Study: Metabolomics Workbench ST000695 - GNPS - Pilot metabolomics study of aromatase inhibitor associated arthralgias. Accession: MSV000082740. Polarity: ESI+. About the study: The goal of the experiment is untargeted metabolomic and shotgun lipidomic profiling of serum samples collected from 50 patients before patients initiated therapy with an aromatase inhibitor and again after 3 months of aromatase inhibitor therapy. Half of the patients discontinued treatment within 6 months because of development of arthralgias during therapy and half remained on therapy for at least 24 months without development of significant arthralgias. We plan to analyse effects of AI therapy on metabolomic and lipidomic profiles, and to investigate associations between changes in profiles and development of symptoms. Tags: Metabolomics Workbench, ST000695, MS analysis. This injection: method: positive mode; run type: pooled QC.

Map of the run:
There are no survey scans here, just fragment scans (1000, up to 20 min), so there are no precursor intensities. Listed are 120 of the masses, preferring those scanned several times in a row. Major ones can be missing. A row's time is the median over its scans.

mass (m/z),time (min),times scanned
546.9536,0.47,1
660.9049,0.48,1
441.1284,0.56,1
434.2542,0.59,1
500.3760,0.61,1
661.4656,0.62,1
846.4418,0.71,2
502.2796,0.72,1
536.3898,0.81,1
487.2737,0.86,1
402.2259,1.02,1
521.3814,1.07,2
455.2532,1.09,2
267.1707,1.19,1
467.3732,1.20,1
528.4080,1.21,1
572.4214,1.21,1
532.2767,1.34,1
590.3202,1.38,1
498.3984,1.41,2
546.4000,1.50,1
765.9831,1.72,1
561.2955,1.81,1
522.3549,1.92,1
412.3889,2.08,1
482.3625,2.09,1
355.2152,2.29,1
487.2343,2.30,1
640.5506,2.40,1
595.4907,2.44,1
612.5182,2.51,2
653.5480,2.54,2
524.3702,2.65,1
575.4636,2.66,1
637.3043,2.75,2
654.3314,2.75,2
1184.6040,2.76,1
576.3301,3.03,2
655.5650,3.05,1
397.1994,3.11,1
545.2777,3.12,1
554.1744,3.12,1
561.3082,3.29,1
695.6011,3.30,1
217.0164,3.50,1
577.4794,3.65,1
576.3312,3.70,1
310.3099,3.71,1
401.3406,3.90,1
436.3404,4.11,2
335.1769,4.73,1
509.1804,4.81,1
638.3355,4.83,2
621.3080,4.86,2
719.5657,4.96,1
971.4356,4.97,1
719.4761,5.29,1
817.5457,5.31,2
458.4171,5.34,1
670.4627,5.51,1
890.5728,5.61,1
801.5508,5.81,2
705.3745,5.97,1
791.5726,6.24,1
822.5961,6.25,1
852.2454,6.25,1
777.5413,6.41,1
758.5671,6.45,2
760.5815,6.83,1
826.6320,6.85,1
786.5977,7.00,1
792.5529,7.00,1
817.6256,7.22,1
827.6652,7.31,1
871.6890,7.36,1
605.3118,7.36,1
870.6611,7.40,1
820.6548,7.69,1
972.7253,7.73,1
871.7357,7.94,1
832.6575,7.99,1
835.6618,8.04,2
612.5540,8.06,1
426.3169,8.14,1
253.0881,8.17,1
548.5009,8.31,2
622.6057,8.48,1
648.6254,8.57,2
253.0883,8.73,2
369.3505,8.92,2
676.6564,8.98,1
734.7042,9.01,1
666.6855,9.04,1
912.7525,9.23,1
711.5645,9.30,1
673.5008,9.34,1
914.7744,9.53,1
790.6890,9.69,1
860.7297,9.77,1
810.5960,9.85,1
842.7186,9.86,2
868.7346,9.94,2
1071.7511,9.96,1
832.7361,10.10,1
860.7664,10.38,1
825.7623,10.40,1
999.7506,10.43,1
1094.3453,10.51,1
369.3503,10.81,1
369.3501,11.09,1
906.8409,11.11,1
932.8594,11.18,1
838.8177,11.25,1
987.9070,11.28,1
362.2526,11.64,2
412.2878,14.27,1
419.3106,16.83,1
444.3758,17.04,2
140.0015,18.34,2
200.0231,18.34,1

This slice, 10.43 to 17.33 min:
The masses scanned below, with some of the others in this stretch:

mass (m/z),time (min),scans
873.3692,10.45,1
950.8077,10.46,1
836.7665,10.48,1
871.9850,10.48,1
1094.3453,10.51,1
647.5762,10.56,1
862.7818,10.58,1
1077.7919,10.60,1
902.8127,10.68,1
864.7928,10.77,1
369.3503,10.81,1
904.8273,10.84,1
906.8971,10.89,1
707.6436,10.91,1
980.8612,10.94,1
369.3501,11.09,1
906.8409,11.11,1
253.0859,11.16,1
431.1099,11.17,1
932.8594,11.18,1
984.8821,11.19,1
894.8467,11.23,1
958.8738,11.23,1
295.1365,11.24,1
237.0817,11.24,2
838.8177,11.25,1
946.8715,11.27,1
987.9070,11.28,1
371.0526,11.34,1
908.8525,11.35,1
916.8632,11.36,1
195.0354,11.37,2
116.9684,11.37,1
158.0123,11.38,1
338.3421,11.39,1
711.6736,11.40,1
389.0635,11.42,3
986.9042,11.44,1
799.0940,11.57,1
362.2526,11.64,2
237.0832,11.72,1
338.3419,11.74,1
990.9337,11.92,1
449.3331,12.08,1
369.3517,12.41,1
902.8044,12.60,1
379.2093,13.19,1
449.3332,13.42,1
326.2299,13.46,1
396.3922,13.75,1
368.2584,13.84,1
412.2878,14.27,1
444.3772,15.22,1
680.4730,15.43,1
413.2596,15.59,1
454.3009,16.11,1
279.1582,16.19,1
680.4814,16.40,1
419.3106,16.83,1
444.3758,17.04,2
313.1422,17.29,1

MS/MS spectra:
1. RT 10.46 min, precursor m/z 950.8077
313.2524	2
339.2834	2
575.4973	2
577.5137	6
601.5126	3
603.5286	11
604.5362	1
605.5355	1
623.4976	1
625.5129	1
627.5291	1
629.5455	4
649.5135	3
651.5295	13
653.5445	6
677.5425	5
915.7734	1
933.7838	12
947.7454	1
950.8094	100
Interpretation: Ion formula probably C61H106NO6+. The selected precursor is its M+2 isotope peak.

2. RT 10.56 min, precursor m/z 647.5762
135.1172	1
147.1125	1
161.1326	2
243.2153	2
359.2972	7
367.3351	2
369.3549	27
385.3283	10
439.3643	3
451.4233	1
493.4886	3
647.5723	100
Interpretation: Small ions: 161.1326 C12H17+, 147.1125 C6H15N2O2+. Formula: undetermined. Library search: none.

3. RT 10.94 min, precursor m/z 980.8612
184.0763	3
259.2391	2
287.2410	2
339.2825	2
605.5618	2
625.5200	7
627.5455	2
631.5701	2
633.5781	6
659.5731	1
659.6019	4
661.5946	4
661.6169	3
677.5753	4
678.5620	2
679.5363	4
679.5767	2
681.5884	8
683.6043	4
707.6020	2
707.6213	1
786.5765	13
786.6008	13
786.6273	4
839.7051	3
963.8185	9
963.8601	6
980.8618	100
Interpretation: Ion formula probably C63H114NO6+. Class: Glycerolipids.
Fragment ions: 184.0763 = C12H10NO+; 605.5618 = C43H73O+; 625.5200 = C41H69O4+; 633.5781 = C41H77O4+; 661.5946 = C46H77O2+; 678.5620 = C41H76NO6+; 679.5767 = C41H77NO6+•; 707.6020 = C47H79O4+; 839.7051 = C53H93NO6+•; 963.8601 = C63H113NO5+•; 980.8618 = precursor

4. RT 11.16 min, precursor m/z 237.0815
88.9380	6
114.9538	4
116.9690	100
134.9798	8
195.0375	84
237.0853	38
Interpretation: Likely inorganic or metal-containing ion.

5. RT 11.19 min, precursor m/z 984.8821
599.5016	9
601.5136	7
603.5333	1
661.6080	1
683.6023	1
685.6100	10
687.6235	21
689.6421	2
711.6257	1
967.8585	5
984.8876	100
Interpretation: Ion formula C63H118NO6+; adduct and structure open.

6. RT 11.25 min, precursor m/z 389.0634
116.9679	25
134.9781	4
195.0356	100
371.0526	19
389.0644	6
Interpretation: Possibly a dimer of the ion at 195.0356. Formula: undetermined. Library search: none.

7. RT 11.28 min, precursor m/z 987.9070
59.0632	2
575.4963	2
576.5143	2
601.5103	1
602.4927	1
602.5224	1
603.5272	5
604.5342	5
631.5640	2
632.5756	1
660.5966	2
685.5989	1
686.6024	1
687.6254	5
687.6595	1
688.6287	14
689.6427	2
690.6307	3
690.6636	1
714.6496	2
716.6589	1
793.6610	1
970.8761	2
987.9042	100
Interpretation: Ion formula probably C62H119N2O6+. Another ion of the same compound would help confirm this.
Fragment ions: 575.4963 = C32H67N2O6+; 576.5143 = C37H68O4+•; 601.5103 = C38H67NO4+•; 603.5272 = C34H71N2O6+; 604.5342 = C38H70NO4+; 660.5966 = C42H78NO4+; 687.6595 = C41H87N2O5+; 688.6287 = C44H82NO4+; 716.6589 = C46H86NO4+; 970.8761 = C62H116NO6+ (loss of NH3); 987.9042 = precursor

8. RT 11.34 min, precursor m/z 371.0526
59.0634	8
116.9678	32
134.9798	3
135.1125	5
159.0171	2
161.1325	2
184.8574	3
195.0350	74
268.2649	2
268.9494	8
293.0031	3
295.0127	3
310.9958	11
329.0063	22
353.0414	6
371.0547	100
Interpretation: Likely metal adduct ion.

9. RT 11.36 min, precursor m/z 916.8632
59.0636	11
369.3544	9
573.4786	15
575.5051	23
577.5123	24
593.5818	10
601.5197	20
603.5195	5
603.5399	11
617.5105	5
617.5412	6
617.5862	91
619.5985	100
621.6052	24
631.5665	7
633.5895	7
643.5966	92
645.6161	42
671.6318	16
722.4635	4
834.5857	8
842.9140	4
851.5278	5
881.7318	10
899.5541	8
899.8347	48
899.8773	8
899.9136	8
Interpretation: Ion formula probably C59H114NO5+.
Fragment ions: 369.3544 = C27H45+; 575.5051 = C37H67O4+; 617.5862 = C41H77O3+; 619.5985 = C41H79O3+; 631.5665 = C41H75O4+; 645.6161 = C43H81O3+; 671.6318 = C45H83O3+

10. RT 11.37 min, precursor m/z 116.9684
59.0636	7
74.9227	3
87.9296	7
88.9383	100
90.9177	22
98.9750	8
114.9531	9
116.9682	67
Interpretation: Likely inorganic or metal-containing ion.

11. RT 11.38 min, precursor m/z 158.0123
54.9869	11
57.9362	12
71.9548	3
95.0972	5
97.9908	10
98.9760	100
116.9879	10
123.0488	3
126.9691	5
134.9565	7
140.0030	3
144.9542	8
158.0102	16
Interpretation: Likely inorganic or metal-containing ion.

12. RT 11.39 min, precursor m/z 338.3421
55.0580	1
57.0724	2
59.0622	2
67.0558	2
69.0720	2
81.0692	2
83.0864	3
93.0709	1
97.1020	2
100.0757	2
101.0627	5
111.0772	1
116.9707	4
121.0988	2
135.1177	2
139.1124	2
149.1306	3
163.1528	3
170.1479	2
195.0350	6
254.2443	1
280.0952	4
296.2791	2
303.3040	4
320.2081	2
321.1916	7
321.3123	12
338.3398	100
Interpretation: Ion formula C22H44NO+; adduct and structure open.

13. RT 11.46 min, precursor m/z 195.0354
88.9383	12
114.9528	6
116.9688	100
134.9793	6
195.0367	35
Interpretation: Likely inorganic or metal-containing ion.

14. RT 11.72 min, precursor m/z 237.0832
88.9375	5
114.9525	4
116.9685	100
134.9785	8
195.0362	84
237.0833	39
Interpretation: Likely inorganic or metal-containing ion.

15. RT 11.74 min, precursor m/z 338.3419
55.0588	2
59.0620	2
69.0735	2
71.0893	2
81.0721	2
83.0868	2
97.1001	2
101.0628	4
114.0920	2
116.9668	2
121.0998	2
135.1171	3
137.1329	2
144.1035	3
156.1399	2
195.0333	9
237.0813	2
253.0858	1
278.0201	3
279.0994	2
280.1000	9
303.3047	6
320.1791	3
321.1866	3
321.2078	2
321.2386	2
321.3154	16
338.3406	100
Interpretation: Ion formula C22H44NO+; adduct and structure open.

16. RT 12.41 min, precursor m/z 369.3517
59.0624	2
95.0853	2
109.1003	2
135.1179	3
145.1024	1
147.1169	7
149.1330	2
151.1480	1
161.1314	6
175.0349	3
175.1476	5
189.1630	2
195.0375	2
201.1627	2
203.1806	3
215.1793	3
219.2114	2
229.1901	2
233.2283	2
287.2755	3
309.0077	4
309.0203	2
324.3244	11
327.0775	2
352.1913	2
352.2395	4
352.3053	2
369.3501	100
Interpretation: Small ions: 151.1480 C11H19+, 149.1330 C11H17+, 147.1169 C11H15+, 145.1024 C11H13+, 135.1179 C10H15+, 95.0853 C7H11+. Formula: undetermined. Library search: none.

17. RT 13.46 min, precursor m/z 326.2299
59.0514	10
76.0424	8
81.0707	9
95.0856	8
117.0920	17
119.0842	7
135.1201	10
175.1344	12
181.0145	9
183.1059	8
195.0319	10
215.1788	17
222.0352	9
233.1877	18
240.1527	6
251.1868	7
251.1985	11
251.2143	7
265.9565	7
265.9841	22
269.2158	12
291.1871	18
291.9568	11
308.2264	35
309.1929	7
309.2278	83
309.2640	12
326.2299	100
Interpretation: Ion formula probably C18H32NO4+. This spectrum alone may not be enough to confirm it.

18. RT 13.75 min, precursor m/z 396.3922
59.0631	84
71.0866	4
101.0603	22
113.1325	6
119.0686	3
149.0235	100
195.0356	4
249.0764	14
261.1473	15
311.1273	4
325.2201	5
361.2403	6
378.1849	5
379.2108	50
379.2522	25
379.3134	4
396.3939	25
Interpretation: Small ions: 113.1325 C8H17+, 101.0603 C5H9O2+. Formula: undetermined. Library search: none.

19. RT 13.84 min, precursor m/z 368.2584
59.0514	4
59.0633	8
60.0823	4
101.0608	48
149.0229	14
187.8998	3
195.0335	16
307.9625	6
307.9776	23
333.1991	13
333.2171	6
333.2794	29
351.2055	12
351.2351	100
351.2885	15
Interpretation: Mass differences fit NH3 to 351.2351. Small ions: 101.0608 C5H9O2+. Tentative formulas, best first: C21H38NO2S+ 0.16. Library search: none.

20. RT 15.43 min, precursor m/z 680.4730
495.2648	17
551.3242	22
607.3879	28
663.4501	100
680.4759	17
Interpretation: [M+NH4]+ of C42H63O4P; probably Tris(2,4-di-tert-butylphenyl)phosphate, CC(C)(C)c1ccc(OP(=O)(Oc2ccc(C(C)(C)C)cc2C(C)(C)C)Oc2ccc(C(C)(C)C)cc2C(C)(C)C)c(C(C)(C)C)c1 or a near isomer. Class: Organic phosphoric acids and derivatives.
Chance of each structure for C42H63O4P [M+NH4]+: Tris(2,4-di-tert-butylphenyl)phosphate, CC(C)(C)c1ccc(OP(=O)(Oc2ccc(C(C)(C)C)cc2C(C)(C)C)Oc2ccc(C(C)(C)C)cc2C(C)(C)C)c(C(C)(C)C)c1 (0.36); tris(3,5-ditert-butylphenyl) phosphate, CC(C)(C)c1cc(OP(=O)(Oc2cc(C(C)(C)C)cc(C(C)(C)C)c2)Oc2cc(C(C)(C)C)cc(C(C)(C)C)c2)cc(C(C)(C)C)c1 (0.04); something else (0.60)
Fragment ions: 495.2648 = C30H40O4P+; 607.3879 = C38H56O4P+ (loss of C4H11N); 663.4501 = C42H64O4P+ (loss of NH3); 680.4759 = precursor

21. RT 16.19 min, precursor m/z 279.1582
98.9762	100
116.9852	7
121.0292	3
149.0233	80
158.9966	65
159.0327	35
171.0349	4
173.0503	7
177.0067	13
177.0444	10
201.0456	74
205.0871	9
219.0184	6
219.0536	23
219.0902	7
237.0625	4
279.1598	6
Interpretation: Reads as calcium adduct ion (CaC10H27N2O4+).

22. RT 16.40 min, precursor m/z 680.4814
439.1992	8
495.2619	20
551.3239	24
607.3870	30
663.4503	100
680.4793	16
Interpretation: [M+NH4]+ of C42H63O4P; probably Tris(2,4-di-tert-butylphenyl)phosphate, CC(C)(C)c1ccc(OP(=O)(Oc2ccc(C(C)(C)C)cc2C(C)(C)C)Oc2ccc(C(C)(C)C)cc2C(C)(C)C)c(C(C)(C)C)c1 or a near isomer. Class: Organic phosphoric acids and derivatives.
Chance of each structure for C42H63O4P [M+NH4]+: Tris(2,4-di-tert-butylphenyl)phosphate, CC(C)(C)c1ccc(OP(=O)(Oc2ccc(C(C)(C)C)cc2C(C)(C)C)Oc2ccc(C(C)(C)C)cc2C(C)(C)C)c(C(C)(C)C)c1 (0.36); something else (0.64)
Fragment ions: 607.3870 = C38H56O4P+ (loss of C4H11N); 663.4503 = C42H64O4P+ (loss of NH3); 680.4793 = precursor

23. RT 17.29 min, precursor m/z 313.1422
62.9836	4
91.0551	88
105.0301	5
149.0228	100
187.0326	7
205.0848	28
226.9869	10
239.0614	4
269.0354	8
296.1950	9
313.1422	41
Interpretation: [M+H]+ of C19H20O4; probably Benzyl butyl phthalate, CCCCOC(=O)c1ccccc1C(=O)OCc1ccccc1 or a near isomer. Class: Benzene and substituted derivatives.
Chance of each structure for C19H20O4 [M+H]+: Benzyl butyl phthalate, CCCCOC(=O)c1ccccc1C(=O)OCc1ccccc1 (0.44); something else (0.56)
Fragment ions: 91.0551 = C7H7+; 149.0228 = C8H5O3+; 205.0848 = C12H13O3+; 313.1422 = precursor

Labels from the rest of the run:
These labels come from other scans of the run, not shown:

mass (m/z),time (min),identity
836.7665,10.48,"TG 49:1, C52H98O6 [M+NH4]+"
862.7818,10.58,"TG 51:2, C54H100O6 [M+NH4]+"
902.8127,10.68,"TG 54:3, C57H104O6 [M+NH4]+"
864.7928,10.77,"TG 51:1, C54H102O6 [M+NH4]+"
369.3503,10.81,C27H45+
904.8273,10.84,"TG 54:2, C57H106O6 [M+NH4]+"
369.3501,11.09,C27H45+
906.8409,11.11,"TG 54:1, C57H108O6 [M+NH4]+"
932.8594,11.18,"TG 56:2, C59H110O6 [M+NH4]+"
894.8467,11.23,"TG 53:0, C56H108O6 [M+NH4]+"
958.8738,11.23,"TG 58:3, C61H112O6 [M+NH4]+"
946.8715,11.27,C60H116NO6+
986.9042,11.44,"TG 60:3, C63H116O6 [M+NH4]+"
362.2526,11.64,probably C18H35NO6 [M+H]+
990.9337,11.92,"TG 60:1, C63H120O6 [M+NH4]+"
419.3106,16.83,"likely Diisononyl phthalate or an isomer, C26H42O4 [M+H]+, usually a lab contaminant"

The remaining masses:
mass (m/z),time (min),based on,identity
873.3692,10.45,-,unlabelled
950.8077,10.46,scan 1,perhaps an isotope peak of C61H106NO6+
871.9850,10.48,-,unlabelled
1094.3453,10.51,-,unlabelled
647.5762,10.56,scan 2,unlabelled
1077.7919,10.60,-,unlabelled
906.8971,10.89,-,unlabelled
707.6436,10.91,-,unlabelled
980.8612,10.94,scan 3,tentatively C63H114NO6+
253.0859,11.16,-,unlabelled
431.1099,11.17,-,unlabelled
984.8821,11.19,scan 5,probably C63H118NO6+
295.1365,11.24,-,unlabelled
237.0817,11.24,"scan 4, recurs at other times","probably an inorganic or metal-containing ion (perhaps background, or a peak's tail)"
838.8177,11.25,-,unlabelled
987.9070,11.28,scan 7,tentatively C62H119N2O6+
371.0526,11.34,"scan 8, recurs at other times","probably a metal adduct ion (perhaps background, or a peak's tail)"
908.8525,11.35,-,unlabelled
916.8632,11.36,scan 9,tentatively C59H114NO5+
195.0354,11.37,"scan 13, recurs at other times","probably an inorganic or metal-containing ion (perhaps background, or a peak's tail)"
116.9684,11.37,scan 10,probably an inorganic or metal-containing ion
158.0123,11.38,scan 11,probably an inorganic or metal-containing ion
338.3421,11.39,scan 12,probably C22H44NO+
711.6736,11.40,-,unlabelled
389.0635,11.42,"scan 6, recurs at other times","unlabelled (perhaps background, or a peak's tail)"
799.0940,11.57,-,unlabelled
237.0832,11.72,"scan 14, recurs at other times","probably an inorganic or metal-containing ion (perhaps background, or a peak's tail)"
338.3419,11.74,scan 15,probably C22H44NO+
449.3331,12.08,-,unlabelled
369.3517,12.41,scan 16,unlabelled
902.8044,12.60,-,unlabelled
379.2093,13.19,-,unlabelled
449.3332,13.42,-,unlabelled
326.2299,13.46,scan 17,tentatively C18H32NO4+
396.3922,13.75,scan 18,unlabelled
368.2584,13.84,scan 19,unlabelled
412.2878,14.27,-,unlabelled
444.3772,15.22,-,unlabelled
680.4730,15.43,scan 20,"likely Tris(2,4-di-tert-butylphenyl)phosphate or an isomer, C42H63O4P [M+NH4]+, usually a lab contaminant"
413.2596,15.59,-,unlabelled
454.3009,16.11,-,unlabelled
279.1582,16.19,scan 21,probably a calcium adduct ion
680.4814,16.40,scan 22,"likely Tris(2,4-di-tert-butylphenyl)phosphate or an isomer, C42H63O4P [M+NH4]+, usually a lab contaminant"
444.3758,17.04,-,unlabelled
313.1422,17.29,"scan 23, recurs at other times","likely Benzyl butyl phthalate or an isomer, C19H20O4 [M+H]+, usually a lab contaminant (perhaps background, or a peak's tail)"